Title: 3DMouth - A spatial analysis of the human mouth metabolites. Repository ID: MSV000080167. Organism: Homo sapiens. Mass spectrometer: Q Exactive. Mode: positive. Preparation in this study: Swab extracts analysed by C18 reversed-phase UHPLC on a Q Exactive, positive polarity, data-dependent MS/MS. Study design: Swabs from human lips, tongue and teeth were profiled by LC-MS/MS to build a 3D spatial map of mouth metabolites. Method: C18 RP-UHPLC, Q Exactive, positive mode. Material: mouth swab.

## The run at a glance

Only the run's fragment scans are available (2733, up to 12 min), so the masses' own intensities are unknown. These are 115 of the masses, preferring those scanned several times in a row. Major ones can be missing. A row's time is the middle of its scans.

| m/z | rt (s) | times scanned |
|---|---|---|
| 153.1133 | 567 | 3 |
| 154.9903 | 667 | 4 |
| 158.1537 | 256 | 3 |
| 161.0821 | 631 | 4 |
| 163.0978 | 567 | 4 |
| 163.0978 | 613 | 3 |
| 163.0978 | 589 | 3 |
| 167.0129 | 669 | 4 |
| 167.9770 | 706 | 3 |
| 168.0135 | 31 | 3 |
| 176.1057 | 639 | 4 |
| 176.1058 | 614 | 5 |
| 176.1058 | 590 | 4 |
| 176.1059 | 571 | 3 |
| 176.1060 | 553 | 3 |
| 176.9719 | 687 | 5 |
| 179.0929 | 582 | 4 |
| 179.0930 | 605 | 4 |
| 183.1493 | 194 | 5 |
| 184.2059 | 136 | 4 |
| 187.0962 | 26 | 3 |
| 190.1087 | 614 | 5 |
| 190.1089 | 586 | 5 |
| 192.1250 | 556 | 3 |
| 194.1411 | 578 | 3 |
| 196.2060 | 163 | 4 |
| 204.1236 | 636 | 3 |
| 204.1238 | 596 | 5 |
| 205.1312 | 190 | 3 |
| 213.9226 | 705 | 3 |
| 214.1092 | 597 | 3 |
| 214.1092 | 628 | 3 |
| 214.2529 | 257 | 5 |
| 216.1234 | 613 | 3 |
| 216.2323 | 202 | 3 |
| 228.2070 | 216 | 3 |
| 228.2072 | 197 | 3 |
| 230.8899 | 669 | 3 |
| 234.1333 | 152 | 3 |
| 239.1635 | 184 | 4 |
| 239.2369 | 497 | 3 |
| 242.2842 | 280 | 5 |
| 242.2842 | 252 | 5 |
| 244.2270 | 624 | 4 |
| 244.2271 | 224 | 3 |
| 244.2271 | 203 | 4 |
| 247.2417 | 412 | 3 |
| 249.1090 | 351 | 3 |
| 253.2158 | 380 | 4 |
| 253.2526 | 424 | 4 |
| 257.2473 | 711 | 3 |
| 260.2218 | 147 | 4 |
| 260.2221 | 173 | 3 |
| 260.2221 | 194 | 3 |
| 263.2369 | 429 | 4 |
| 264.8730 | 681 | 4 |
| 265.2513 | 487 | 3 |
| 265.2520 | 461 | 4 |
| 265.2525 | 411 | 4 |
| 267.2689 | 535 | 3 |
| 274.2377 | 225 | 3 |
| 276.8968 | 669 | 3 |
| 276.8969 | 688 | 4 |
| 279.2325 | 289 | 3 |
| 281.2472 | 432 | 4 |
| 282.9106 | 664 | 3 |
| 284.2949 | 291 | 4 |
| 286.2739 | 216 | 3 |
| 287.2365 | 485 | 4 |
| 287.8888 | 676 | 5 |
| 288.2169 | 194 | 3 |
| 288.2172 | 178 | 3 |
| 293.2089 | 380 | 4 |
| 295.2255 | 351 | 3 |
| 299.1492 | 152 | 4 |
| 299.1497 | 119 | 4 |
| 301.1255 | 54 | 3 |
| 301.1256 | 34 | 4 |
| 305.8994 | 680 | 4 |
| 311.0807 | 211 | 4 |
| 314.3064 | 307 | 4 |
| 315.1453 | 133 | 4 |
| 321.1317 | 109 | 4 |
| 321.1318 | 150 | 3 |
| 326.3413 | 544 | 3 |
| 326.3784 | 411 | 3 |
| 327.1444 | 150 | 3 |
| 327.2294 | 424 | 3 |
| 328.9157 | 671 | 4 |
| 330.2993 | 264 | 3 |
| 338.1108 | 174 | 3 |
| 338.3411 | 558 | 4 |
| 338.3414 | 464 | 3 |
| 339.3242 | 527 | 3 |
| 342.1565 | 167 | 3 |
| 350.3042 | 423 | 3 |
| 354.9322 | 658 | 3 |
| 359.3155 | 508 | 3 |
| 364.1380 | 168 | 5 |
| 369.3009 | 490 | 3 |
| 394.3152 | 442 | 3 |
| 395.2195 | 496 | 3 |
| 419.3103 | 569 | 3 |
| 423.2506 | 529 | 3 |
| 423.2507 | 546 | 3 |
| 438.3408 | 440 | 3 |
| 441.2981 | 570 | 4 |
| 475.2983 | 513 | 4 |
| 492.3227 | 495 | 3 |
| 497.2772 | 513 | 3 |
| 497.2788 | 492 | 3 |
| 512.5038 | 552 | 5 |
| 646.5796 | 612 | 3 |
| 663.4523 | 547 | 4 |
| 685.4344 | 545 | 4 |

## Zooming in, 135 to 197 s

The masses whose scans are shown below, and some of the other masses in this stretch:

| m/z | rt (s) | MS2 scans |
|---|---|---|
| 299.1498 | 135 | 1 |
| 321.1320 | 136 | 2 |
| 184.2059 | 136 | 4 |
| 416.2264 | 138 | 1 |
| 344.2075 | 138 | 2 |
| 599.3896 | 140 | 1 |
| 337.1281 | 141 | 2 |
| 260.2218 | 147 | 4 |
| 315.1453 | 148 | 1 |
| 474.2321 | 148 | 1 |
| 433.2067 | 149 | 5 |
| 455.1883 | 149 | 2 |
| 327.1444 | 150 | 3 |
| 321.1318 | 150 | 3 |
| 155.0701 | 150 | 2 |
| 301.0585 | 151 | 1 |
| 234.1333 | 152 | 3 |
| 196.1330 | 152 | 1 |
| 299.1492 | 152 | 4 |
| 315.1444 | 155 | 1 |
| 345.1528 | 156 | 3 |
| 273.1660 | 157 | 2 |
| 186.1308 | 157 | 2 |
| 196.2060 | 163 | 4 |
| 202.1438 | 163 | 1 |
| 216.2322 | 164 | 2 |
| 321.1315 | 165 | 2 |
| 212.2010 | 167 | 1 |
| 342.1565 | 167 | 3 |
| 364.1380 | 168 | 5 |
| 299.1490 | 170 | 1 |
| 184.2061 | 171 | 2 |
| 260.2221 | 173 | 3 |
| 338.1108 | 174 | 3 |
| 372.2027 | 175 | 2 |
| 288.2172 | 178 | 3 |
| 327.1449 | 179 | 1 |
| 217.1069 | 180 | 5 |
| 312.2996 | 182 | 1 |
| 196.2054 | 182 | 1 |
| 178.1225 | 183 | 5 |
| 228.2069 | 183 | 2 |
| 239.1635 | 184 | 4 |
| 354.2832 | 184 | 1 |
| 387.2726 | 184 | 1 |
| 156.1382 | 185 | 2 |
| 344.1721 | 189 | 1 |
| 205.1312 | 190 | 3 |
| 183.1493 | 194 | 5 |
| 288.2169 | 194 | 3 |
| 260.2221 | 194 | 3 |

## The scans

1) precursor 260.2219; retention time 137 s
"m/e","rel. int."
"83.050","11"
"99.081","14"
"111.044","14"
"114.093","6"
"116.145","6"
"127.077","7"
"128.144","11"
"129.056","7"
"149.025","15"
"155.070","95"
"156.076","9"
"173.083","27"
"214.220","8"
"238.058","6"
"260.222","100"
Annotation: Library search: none. No confident formula. By mass alone: 128.144 C8H18N+, 116.145 C7H18N+, 114.093 C6H12NO+.

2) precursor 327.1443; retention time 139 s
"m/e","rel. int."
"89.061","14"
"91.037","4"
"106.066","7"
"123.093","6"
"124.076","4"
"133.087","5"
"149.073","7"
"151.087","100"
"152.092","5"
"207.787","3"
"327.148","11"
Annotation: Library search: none. Formula candidates: C17H19N4O3+ 0.35. By mass alone: 123.093 C7H11N2+, 106.066 C7H8N+, 89.061 C4H9O2+.

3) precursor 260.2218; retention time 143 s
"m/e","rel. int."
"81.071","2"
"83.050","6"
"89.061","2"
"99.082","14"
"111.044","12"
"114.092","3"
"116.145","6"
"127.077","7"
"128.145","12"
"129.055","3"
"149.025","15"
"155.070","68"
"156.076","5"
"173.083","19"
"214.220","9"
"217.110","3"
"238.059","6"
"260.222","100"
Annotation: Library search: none. No confident formula. By mass alone: 128.145 C8H18N+, 116.145 C7H18N+, 99.082 C6H11O+.

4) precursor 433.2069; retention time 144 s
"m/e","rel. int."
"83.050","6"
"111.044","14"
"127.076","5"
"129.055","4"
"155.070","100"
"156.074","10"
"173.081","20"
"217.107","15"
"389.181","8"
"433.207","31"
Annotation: [M+H]+ of C20H32O10; best candidate, uncertain: 1,4,7,14,17,20-hexaoxacyclohexacosane-8,13,21,26-tetrone, O=C1CCCCC(=O)OCCOCCOC(=O)CCCCC(=O)OCCOCCO1. Confidence 0.67. Likely class: Carboxylic acids and derivatives.
Fragment ions: 433.207 C20H33O10+ (precursor); 389.181 C18H29O9+ (C2H4O lost); 217.107 C10H17O5+; 173.081 C8H13O4+; 155.070 C8H11O3+; 129.055 C6H9O3+; 127.076 C7H11O2+; 111.044 C6H7O2+; 83.050 C5H7O+
Structure candidates for C20H32O10 [M+H]+, most likely first: 1,4,7,14,17,20-hexaoxacyclohexacosane-8,13,21,26-tetrone, O=C1CCCCC(=O)OCCOCCOC(=O)CCCCC(=O)OCCOCCO1 (67%); something else (33%)

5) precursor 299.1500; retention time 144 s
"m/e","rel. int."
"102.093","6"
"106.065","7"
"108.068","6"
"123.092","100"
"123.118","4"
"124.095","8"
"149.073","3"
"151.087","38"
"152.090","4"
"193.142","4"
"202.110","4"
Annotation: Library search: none. Formula candidates: C16H19N4O2+ 0.54. Top candidate: [M+H]+ of C16H18N4O2. If C16H19N4O2+: assigned product ions: 151.087 C8H11N2O+, 123.092 C7H11N2+, 106.065 C7H8N+, 102.093 C5H12NO+.

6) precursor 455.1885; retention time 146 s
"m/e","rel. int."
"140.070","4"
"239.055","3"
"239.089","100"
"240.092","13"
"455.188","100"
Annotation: Best ion formula, uncertain: C20H32NaO10+. This ion alone may not settle the call. Confidence 0.85.

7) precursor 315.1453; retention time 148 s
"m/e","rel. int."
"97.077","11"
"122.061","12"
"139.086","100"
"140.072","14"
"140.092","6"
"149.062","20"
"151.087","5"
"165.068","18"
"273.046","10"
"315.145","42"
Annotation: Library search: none. No confident formula. By mass alone: 140.072 C7H10NO2+, 122.061 C7H8NO+, 97.077 C5H9N2+.

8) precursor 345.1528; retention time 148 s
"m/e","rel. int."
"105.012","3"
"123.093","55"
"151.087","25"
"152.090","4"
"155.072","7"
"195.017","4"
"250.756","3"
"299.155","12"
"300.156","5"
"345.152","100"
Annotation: Best ion formula, uncertain: C14H26NaO8+. This scan alone may not settle the call.

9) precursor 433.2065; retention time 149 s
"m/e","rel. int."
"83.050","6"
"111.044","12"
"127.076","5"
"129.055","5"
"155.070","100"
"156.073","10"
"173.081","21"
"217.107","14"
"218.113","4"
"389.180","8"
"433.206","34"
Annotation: [M+H]+ of C20H32O10; best candidate, uncertain: 1,4,7,14,17,20-hexaoxacyclohexacosane-8,13,21,26-tetrone, O=C1CCCCC(=O)OCCOCCOC(=O)CCCCC(=O)OCCOCCO1. Confidence 0.67. Likely class: Carboxylic acids and derivatives.
Fragment ions: 433.206 C20H33O10+ (precursor); 389.180 C18H29O9+ (C2H4O lost); 217.107 C10H17O5+; 173.081 C8H13O4+; 155.070 C8H11O3+; 129.055 C6H9O3+; 127.076 C7H11O2+; 111.044 C6H7O2+; 83.050 C5H7O+
Structure candidates for C20H32O10 [M+H]+, most likely first: 1,4,7,14,17,20-hexaoxacyclohexacosane-8,13,21,26-tetrone, O=C1CCCCC(=O)OCCOCCOC(=O)CCCCC(=O)OCCOCCO1 (67%); something else (33%)

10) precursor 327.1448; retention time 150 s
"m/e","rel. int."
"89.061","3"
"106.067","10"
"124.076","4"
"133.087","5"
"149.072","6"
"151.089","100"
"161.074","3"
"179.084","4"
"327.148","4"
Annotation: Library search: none. Formula candidates: C15H24N2O4P+ 0.09. By mass alone: 106.067 C7H8N+.

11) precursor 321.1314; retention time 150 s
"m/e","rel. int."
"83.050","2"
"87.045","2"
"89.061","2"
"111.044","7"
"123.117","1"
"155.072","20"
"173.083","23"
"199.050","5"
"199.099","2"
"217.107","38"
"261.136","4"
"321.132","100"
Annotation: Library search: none. No confident formula.

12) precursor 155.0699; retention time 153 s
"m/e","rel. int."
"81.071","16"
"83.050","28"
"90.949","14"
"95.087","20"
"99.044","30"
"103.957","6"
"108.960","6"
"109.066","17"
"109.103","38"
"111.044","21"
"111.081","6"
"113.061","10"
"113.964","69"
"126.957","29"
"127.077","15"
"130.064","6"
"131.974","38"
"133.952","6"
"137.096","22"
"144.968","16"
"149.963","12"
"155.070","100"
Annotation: The ion is C8H11O3+. This scan alone may not settle the call.

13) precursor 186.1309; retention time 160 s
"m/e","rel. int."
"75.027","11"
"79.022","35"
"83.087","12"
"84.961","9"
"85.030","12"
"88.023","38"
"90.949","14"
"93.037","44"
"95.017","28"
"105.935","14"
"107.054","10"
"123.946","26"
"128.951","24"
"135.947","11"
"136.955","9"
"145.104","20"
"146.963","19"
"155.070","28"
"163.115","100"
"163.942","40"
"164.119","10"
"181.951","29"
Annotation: Best ion formula, uncertain: C10H20NS+. Some main peaks are unassigned, so the spectrum may be mixed.

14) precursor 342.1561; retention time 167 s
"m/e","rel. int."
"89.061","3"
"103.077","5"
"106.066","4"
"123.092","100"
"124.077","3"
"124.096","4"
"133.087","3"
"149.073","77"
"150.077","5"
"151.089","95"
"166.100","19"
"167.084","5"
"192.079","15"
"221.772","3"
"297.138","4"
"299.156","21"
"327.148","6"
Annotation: Best ion formula, uncertain: C17H20N5O3+. Confidence 0.51.
Fragment ions: 297.138 C16H17N4O2+ (CH3NO lost); 167.084 C8H11N2O2+; 151.089 C8H11N2O+; 149.073 C8H9N2O+; 123.092 C7H11N2+; 103.077 C5H11O2+

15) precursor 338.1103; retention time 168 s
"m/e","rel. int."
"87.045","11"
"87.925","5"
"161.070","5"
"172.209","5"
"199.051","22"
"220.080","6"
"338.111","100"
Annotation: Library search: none. No confident formula. By mass alone: 87.045 C4H7O2+.

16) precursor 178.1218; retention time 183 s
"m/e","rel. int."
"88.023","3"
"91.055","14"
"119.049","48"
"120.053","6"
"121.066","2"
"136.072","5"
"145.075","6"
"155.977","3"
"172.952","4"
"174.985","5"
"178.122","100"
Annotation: The ion is C11H16NO+. Confidence 1.00.
Fragment ions: 178.122 C11H16NO+ (precursor); 121.066 C8H9O+ (C3H7N lost); 119.049 C8H7O+ (C3H9N lost); 91.055 C7H7+ (C4H9NO lost)

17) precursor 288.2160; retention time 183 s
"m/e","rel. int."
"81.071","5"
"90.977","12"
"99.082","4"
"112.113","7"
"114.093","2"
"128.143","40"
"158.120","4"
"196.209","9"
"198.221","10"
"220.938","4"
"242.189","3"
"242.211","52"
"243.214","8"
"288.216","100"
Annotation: The ion is C15H30NO4+. Confidence 1.00. Likely class: Carboxylic acids and derivatives.
Fragment ions: 288.216 C15H30NO4+ (precursor); 242.211 C14H28NO2+ (CH2O2 lost); 198.221 C13H28N+ (C2H2O4 lost); 158.120 C8H16NO2+; 128.143 C8H18N+; 112.113 C7H14N+; 99.082 C6H11O+; 81.071 C6H9+

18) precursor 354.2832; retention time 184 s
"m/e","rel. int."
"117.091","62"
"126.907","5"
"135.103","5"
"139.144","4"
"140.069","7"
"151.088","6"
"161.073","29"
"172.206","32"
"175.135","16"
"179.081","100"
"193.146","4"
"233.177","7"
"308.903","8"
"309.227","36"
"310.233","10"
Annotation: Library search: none. No confident formula. Neutral losses: C2H7N to 309.227. By mass alone: 172.206 C11H26N+.

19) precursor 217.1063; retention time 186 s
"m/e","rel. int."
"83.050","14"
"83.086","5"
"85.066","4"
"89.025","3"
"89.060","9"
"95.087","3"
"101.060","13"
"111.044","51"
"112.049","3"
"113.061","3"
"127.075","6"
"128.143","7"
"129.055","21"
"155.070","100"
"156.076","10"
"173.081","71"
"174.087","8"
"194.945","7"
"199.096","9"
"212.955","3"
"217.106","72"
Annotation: The ion is C10H17O5+. Confidence 0.99.
Fragment ions: 217.106 C10H17O5+ (precursor); 199.096 C10H15O4+ (H2O lost); 173.081 C8H13O4+ (C2H4O lost); 155.070 C8H11O3+ (C2H6O2 lost); 129.055 C6H9O3+ (C4H8O2 lost); 127.075 C7H11O2+ (C3H6O3 lost); 111.044 C6H7O2+; 101.060 C5H9O2+; 89.060 C4H9O2+; 85.066 C5H9O+; 83.086 C6H11+; 83.050 C5H7O+

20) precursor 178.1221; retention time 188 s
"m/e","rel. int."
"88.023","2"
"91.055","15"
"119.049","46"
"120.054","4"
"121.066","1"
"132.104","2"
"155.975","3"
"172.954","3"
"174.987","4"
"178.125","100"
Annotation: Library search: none. Formula candidates: C11H16NO+ 0.75. Top candidate: [M+H]+ of C11H15NO. If C11H16NO+: fragments: 119.049 C8H7O+, 91.055 C7H7+. Neutral losses: C3H9N to 119.049.

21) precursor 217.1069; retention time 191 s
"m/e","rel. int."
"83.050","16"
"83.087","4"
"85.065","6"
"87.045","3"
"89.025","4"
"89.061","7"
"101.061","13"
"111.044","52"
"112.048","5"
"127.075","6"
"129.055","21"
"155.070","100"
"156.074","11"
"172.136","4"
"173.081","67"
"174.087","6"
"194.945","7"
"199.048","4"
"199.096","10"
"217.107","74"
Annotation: The ion is C10H17O5+. Confidence 0.99.
Fragment ions: 217.107 C10H17O5+ (precursor); 199.096 C10H15O4+ (H2O lost); 173.081 C8H13O4+ (C2H4O lost); 155.070 C8H11O3+ (C2H6O2 lost); 129.055 C6H9O3+ (C4H8O2 lost); 127.075 C7H11O2+ (C3H6O3 lost); 111.044 C6H7O2+; 101.061 C5H9O2+; 89.061 C4H9O2+; 85.065 C5H9O+; 83.087 C6H11+; 83.050 C5H7O+

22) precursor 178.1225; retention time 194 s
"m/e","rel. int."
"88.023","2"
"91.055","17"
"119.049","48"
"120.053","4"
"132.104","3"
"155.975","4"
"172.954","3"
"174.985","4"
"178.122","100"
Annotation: The ion is C11H16NO+. Confidence 1.00.
Fragment ions: 178.122 C11H16NO+ (precursor); 119.049 C8H7O+ (C3H9N lost); 91.055 C7H7+ (C4H9NO lost)

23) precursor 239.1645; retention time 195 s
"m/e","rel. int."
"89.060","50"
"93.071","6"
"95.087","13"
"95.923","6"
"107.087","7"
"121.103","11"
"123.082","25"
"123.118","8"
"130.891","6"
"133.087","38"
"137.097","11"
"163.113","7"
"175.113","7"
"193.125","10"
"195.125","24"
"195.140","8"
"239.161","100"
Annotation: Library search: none. Formula candidates: C14H23O3+ 0.80. If C14H23O3+: fragments: 195.140 C12H19O2+, 193.125 C12H17O2+, 175.113 C12H15O+, 163.113 C11H15O+, 137.097 C9H13O+, 123.118 C9H15+, 123.082 C8H11O+, 121.103 C9H13+, 107.087 C8H11+, 95.087 C7H11+, 93.071 C7H9+. Neutral losses: C2H6O to 193.125.

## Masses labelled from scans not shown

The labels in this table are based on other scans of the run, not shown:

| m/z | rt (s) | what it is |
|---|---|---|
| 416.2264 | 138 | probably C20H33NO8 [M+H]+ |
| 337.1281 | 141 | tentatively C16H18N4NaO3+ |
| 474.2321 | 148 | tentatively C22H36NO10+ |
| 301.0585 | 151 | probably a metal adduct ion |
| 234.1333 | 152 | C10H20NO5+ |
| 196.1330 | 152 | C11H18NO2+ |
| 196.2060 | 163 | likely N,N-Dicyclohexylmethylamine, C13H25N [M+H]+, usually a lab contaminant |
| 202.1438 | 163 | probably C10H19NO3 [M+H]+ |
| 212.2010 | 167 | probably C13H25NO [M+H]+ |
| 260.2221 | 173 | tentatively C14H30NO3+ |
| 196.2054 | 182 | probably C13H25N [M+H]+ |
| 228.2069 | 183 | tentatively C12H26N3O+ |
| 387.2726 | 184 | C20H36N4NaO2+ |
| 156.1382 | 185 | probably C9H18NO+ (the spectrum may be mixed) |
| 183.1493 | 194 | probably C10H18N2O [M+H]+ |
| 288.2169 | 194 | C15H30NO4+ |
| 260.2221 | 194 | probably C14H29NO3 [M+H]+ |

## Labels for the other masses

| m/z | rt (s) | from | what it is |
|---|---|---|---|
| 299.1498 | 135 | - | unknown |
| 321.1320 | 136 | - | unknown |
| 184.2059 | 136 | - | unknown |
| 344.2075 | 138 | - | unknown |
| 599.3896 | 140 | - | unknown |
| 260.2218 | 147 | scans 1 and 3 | unknown |
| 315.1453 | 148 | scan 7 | unknown |
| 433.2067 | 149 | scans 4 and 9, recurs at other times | tentatively 1,4,7,14,17,20-hexaoxacyclohexacosane-8,13,21,26-tetrone, C20H32O10 [M+H]+, usually a lab contaminant (perhaps background, or a peak's tail) |
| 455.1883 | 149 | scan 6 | tentatively C20H32NaO10+ |
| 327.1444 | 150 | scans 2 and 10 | unknown |
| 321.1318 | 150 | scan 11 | unknown |
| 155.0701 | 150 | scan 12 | probably C8H11O3+ |
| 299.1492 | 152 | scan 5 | unknown |
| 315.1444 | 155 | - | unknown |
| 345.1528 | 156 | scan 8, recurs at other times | tentatively C14H26NaO8+ (perhaps background, or a peak's tail) |
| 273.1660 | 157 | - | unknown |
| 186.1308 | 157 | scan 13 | tentatively C10H20NS+ (the spectrum may be mixed) |
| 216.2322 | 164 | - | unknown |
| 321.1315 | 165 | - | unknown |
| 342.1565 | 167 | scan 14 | tentatively C17H20N5O3+ |
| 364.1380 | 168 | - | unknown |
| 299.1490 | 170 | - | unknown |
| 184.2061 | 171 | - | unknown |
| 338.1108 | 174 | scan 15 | unknown |
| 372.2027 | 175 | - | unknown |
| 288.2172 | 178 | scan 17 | C15H30NO4+ |
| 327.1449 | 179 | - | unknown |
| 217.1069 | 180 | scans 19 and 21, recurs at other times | C10H17O5+ (perhaps background, or a peak's tail) |
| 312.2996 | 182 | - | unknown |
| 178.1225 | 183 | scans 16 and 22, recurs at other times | C11H16NO+ (perhaps background, or a peak's tail) |
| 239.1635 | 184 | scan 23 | unknown |
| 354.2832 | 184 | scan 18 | unknown |
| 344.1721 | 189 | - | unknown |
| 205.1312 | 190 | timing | probably [M+Na]+ of the molecule that gives 183.1493 (C10H18N2O) |

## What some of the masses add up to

- At 194 s, 2 masses probably come from one molecule, C10H18N2O: 183.1493 [M+H]+ and 205.1312 [M+Na]+.